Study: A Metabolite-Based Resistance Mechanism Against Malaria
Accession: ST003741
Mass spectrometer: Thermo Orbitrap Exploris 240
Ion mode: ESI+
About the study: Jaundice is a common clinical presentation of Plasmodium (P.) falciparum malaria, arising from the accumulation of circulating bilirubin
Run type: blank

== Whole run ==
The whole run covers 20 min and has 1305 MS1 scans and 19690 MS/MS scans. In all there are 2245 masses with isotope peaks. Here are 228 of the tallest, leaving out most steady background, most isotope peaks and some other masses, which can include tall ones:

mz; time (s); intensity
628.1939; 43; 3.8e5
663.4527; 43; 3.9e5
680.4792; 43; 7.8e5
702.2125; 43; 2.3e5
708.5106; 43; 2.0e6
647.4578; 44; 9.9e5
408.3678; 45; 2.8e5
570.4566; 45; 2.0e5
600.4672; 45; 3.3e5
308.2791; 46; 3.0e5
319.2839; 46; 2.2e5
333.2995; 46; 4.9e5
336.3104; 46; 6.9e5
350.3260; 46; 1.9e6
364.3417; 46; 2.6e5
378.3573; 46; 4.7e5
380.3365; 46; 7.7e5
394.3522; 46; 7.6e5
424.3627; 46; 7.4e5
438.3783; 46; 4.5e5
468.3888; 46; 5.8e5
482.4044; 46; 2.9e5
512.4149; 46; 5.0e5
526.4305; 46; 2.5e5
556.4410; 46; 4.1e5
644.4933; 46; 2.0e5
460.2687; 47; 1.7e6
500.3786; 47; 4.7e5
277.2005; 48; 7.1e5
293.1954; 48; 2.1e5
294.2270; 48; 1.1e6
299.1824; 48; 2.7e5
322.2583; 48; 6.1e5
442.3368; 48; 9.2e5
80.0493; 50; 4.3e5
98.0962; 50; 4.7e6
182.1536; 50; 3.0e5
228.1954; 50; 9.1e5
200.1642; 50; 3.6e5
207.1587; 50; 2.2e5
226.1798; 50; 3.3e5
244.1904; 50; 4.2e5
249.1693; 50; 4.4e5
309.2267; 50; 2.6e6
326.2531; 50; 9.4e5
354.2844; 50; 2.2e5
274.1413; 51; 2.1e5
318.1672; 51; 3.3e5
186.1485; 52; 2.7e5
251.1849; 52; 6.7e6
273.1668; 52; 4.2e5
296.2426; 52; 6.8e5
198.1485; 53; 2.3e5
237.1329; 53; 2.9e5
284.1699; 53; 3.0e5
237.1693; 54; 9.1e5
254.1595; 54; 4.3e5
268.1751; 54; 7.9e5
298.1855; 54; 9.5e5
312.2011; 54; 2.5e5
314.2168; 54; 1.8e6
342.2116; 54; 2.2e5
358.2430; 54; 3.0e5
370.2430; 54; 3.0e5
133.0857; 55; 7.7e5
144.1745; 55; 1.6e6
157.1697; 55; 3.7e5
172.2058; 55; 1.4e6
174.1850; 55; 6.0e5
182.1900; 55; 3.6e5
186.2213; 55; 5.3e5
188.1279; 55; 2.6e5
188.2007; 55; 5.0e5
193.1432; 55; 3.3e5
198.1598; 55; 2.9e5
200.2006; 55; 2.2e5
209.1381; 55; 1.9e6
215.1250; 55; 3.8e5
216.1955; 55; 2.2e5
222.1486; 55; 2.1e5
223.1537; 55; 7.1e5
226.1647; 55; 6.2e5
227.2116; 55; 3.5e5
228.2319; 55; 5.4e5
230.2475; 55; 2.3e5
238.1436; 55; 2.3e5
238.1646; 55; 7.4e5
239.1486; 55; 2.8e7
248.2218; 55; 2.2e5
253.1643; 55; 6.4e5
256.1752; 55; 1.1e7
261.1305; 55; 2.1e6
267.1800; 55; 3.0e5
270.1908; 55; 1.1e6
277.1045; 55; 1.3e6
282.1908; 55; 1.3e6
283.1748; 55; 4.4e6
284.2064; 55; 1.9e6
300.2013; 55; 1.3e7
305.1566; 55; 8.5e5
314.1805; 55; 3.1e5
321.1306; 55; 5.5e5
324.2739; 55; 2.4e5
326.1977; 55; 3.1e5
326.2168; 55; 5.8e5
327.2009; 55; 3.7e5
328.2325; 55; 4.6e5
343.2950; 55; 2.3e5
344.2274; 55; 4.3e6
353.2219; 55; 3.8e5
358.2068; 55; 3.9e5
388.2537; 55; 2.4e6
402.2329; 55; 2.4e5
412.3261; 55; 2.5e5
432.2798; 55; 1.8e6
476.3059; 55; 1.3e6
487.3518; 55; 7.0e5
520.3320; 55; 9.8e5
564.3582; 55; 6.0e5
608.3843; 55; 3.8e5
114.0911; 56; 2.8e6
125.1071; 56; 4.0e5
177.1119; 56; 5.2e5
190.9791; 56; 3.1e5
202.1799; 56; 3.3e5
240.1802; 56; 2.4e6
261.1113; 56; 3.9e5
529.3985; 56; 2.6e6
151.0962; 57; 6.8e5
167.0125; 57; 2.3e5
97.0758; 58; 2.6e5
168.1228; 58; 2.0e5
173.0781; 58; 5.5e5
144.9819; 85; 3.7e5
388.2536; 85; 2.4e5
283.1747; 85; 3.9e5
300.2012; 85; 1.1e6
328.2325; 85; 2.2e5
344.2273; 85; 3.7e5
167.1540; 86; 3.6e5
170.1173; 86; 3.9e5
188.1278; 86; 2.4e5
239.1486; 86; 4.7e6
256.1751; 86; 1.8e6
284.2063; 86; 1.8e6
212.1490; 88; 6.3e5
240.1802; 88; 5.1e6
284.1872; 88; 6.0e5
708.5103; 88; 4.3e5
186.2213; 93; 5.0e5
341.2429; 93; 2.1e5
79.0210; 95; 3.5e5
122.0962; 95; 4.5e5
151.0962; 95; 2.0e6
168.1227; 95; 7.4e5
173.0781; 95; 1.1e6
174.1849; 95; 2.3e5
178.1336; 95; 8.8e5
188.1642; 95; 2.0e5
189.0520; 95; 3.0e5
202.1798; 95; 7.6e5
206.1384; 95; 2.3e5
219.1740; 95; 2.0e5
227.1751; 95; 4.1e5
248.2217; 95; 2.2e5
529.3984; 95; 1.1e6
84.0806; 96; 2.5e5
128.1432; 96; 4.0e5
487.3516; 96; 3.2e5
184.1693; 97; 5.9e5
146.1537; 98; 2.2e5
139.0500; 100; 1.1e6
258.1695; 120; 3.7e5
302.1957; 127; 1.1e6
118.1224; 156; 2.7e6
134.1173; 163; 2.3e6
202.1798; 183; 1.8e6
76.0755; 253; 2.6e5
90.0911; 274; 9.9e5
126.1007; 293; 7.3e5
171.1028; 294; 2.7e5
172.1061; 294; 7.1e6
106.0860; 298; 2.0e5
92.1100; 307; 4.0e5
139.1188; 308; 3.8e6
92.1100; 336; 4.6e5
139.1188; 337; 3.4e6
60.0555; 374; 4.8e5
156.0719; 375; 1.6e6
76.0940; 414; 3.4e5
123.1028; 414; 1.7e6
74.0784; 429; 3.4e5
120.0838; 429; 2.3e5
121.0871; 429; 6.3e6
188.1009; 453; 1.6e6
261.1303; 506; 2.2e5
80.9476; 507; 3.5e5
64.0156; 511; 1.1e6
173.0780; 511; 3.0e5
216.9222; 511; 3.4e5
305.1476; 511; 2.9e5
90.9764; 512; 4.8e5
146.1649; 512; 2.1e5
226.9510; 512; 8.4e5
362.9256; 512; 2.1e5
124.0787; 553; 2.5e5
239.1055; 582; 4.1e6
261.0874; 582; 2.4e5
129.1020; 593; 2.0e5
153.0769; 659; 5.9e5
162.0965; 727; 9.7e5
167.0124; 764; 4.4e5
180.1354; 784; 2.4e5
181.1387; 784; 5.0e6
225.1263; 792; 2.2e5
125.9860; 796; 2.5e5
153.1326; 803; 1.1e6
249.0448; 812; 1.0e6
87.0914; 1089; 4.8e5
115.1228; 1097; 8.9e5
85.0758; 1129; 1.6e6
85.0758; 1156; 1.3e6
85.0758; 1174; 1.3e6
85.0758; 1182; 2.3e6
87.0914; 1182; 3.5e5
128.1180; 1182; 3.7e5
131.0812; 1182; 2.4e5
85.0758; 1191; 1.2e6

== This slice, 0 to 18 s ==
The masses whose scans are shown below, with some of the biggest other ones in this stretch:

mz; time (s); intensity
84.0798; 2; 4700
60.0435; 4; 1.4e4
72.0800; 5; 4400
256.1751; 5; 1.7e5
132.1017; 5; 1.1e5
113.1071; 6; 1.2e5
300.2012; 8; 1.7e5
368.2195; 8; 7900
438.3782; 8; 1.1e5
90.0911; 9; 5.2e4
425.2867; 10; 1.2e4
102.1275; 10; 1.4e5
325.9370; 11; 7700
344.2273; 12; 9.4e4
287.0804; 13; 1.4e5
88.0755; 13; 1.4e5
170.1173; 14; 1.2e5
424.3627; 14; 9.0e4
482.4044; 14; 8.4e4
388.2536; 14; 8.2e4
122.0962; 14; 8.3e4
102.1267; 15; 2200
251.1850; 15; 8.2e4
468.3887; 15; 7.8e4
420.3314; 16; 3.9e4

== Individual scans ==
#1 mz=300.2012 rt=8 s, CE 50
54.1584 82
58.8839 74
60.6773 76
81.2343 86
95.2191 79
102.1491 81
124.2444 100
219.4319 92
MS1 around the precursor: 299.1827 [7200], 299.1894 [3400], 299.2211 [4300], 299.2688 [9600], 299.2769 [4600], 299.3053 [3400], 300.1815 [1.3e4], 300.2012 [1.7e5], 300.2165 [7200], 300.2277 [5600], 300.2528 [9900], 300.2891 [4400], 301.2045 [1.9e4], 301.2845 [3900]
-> Ion formula C12H30NO7+; adduct and structure open. This scan alone may not settle the call. Much of the strong signal is not assigned to this ion.

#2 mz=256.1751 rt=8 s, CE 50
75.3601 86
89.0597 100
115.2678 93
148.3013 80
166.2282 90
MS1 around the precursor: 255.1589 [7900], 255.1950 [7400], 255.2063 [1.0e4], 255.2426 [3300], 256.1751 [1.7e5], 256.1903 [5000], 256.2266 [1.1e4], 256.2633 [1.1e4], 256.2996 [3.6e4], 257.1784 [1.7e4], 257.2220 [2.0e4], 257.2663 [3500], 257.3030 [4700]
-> Ion formula C10H26NO6+; adduct and structure open. Another ion of the same compound would help confirm this. Much of the strong signal is not assigned to this ion.

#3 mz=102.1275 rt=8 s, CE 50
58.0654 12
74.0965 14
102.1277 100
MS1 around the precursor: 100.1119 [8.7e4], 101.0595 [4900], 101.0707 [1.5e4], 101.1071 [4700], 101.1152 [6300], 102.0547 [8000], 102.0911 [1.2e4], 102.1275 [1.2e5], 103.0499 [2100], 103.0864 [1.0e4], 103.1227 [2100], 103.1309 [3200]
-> C6H16N+; most likely C6H15N as [M+H]+. No structure assigned.
Possible structures for C6H15N [M+H]+ (probability): Triethylamine, CCN(CC)CC (45%) | something else (55%)
Annotated peaks: 58.0654 = C3H8N+ loss of C3H8 | 74.0965 = C4H12N+ loss of C2H4 | 102.1277 = precursor

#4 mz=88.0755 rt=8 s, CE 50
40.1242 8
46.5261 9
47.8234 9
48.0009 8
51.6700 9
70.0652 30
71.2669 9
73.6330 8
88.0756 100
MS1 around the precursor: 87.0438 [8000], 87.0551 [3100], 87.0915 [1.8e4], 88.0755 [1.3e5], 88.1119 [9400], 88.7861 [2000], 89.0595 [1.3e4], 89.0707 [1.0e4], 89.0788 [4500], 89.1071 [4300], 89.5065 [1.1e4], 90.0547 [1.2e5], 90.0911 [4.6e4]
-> Ion formula C4H10NO+; adduct and structure open. This scan alone may not settle the call.

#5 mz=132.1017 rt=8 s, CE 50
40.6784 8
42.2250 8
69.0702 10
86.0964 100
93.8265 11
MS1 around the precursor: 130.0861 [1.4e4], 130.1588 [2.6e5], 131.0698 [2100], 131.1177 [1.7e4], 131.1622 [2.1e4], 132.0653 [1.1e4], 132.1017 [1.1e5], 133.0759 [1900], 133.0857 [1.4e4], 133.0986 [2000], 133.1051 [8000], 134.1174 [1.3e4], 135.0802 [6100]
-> [M+H]+ of C6H13NO2; a weak lead is Isoleucine, CCC(C)C(N)C(=O)O or something close to it. Class: Carboxylic acids and derivatives.
Possible structures for C6H13NO2 [M+H]+ (probability): Isoleucine, CCC(C)C(N)C(=O)O (30%) | Leucine, CC(C)CC(N)C(=O)O (9%) | Norleucine, CCCCC(N)C(=O)O (3%) | something else (58%)
Annotated peaks: 69.0702 = C5H9+ loss of CH5NO2 | 86.0964 = C5H12N+ loss of CH2O2

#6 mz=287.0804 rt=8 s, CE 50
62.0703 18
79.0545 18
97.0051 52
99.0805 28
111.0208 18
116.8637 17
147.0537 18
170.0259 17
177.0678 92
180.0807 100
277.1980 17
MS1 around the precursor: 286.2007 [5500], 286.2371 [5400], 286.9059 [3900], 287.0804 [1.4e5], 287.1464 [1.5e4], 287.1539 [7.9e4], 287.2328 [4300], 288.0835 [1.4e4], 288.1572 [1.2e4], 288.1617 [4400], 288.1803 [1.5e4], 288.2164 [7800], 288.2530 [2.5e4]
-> Best ion formula, uncertain: C9H21O6P2+.
Possible structures for C9H20O6P2 [M+H]+ (probability): CCC1(COP(C)(=O)OC)COP(C)(=O)OC1 (36%) | something else (64%)
Annotated peaks: 79.0545 = C6H7+ | 97.0051 = CH6O3P+ loss of C8H15O3P | 99.0805 = C6H11O+ loss of C3H10O5P2 | 111.0208 = C2H8O3P+ loss of C7H13O3P | 177.0678 = C7H14O3P+ loss of C2H7O3P

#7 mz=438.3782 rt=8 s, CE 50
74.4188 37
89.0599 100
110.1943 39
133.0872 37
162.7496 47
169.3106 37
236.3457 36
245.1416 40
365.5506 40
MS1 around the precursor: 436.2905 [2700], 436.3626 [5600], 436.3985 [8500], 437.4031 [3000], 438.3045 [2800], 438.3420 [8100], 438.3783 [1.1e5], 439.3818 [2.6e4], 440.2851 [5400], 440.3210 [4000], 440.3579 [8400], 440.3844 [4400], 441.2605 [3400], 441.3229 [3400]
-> Best ion formula, uncertain: C23H52NO6+. This scan alone may not settle the call. Much of the strong signal is not assigned to this ion.

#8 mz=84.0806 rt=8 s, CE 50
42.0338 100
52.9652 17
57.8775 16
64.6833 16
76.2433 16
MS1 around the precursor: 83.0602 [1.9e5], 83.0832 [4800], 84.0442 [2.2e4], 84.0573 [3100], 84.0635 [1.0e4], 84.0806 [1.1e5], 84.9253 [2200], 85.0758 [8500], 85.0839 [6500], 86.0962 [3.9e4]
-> Ion formula C5H10N+; adduct and structure open. May be an in-source fragment.
Annotated peaks: 42.0338 = C2H4N+ loss of C3H6

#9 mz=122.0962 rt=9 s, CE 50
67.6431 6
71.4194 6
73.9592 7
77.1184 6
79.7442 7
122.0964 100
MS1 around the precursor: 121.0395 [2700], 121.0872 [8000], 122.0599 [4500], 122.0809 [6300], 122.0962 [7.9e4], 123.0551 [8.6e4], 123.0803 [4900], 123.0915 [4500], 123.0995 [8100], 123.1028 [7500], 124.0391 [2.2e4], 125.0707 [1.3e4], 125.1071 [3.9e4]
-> Best ion formula, uncertain: C8H12N+. Another ion of the same compound would help confirm this.

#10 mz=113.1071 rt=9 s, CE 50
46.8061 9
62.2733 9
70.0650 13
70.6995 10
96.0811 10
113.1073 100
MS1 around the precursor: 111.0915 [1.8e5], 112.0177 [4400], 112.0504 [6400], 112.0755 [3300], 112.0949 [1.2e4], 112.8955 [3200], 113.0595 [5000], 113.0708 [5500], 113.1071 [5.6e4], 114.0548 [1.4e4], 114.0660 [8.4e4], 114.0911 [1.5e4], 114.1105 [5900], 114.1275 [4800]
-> Ion formula C6H13N2+; adduct and structure open.

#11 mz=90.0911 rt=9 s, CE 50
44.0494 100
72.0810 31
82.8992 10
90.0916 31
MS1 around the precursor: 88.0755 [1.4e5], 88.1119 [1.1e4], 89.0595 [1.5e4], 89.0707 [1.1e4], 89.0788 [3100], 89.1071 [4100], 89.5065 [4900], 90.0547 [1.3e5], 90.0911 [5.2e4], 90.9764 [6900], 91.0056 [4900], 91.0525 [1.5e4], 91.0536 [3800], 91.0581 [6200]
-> C4H12NO+; most likely C4H11NO as [M+H]+. No structure assigned. The spectrum may be mixed.
Possible structures for C4H11NO [M+H]+ (probability): Dimethylethanolamine, CN(C)CCO (30%) | 2-(ethylamino)ethanol, CCNCCO (6%) | something else (64%)
Annotated peaks: 44.0494 = C2H6N+ loss of C2H6O | 72.0810 = C4H10N+ loss of H2O | 90.0916 = precursor

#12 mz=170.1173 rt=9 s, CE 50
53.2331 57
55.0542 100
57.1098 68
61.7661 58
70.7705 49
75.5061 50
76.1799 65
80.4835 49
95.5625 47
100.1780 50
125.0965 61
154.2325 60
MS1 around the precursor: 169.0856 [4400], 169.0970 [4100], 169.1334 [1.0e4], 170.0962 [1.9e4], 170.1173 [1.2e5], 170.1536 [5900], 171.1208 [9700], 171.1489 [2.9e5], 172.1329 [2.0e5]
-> Ion formula C9H16NO2+; adduct and structure open. This scan alone may not settle the call. Much of the strong signal is not assigned to this ion.

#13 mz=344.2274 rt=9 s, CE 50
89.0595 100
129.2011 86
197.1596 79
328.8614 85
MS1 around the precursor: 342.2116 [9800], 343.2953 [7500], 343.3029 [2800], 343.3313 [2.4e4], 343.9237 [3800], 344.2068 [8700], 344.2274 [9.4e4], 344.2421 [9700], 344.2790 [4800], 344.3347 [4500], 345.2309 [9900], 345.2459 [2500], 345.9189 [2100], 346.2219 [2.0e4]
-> [M+NH4]+ of C14H30O8; a weak lead is heptaethylene glycol, OCCOCCOCCOCCOCCOCCOCCO or something close to it.

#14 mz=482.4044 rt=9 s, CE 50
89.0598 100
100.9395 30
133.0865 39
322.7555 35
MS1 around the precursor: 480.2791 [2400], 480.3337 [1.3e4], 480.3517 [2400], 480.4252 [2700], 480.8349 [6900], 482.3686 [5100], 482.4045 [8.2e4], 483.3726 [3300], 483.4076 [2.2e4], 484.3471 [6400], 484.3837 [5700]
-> C25H56NO7+; most likely C25H52O7 as [M+NH4]+. No structure assigned. Class: Organooxygen compounds. This scan alone may not settle the call.
Possible structures for C25H52O7 [M+NH4]+ (probability): CCCCCCCCCCCCCOCCOCCOCCOCCOCCOCCO (46%) | CC(C)CCCCCCCCCCOCCOCCOCCOCCOCCOCCO (3%) | something else (51%)

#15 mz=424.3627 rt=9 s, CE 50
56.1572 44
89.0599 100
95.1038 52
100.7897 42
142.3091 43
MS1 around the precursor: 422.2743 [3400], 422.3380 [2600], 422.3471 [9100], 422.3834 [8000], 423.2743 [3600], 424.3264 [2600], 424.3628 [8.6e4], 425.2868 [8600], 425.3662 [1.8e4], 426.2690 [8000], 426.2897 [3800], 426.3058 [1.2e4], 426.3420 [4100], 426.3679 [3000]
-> Best ion formula, uncertain: C22H50NO6+. This scan alone may not settle the call. Much of the strong signal is not assigned to this ion.

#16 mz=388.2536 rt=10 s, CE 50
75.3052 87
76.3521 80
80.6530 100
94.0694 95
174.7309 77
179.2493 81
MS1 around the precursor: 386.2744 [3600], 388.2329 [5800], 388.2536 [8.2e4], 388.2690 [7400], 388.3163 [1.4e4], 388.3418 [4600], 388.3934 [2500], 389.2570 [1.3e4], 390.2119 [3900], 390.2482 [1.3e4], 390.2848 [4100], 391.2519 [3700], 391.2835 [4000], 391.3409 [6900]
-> Best ion formula, uncertain: C16H38NO9+. This scan alone may not settle the call. Much of the strong signal is not assigned to this ion.

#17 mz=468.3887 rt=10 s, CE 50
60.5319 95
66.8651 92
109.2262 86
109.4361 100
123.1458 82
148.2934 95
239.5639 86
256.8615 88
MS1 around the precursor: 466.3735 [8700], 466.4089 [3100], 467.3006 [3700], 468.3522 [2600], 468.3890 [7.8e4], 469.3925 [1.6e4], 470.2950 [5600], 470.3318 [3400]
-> Best ion formula, uncertain: C24H54NO7+. This scan alone may not settle the call. Much of the strong signal is not assigned to this ion.

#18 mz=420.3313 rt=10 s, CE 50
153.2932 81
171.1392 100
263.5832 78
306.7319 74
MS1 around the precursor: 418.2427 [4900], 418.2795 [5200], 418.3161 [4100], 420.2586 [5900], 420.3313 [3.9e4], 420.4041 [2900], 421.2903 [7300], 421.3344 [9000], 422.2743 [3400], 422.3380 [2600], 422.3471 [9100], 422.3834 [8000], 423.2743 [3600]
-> Best ion formula, uncertain: C22H46NO6+. This scan alone may not settle the call. Much of the strong signal is not assigned to this ion.

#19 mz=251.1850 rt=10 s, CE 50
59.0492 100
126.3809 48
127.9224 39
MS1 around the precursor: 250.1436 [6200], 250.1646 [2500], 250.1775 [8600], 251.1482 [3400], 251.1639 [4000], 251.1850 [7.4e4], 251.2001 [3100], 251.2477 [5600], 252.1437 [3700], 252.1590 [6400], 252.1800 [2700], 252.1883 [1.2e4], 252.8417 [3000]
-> Ion formula C12H27O5+; adduct and structure open. This scan alone may not settle the call.
Possible structures for C12H26O5 [M+H]+ (probability): Tetrapropylene glycol, CC(O)COC(C)COC(C)COC(C)CO (30%) | something else (70%)
Annotated peaks: 59.0492 = C3H7O+ loss of C9H20O4

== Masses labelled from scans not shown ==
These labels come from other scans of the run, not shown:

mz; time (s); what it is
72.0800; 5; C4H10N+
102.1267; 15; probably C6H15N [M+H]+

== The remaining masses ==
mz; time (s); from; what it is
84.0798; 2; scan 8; C5H10N+
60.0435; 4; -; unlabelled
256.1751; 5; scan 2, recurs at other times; probably C10H26NO6+ (the spectrum may be mixed) (perhaps background, or a peak's tail)
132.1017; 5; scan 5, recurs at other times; tentatively Isoleucine or an isomer, C6H13NO2 [M+H]+ (perhaps background, or a peak's tail)
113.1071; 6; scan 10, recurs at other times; probably C6H13N2+ (perhaps background, or a peak's tail)
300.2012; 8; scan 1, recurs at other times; probably C12H30NO7+ (the spectrum may be mixed) (perhaps background, or a peak's tail)
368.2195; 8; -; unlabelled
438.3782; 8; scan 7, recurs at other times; tentatively C23H52NO6+ (the spectrum may be mixed) (perhaps background, or a peak's tail)
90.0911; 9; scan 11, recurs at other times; probably C4H11NO [M+H]+ (the spectrum may be mixed) (perhaps background, or a peak's tail)
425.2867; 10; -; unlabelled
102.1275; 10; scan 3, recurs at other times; probably C6H15N [M+H]+ (perhaps background, or a peak's tail)
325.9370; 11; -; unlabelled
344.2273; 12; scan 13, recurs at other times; tentatively heptaethylene glycol or an isomer, C14H30O8 [M+NH4]+, usually a lab contaminant (perhaps background, or a peak's tail)
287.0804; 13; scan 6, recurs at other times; tentatively C9H21O6P2+ (perhaps background, or a peak's tail)
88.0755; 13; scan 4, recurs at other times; probably C4H10NO+ (perhaps background, or a peak's tail)
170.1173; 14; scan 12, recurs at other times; probably C9H16NO2+ (the spectrum may be mixed) (perhaps background, or a peak's tail)
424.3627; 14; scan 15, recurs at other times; tentatively C22H50NO6+ (the spectrum may be mixed) (perhaps background, or a peak's tail)
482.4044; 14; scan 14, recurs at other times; probably C25H52O7 [M+NH4]+ (perhaps background, or a peak's tail)
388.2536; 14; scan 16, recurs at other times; tentatively C16H38NO9+ (the spectrum may be mixed) (perhaps background, or a peak's tail)
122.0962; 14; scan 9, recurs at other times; tentatively C8H12N+ (perhaps background, or a peak's tail)
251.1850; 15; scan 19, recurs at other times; probably C12H27O5+ (perhaps background, or a peak's tail)
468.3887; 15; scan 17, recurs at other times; tentatively C24H54NO7+ (the spectrum may be mixed) (perhaps background, or a peak's tail)
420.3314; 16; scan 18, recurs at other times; tentatively C22H46NO6+ (the spectrum may be mixed) (perhaps background, or a peak's tail)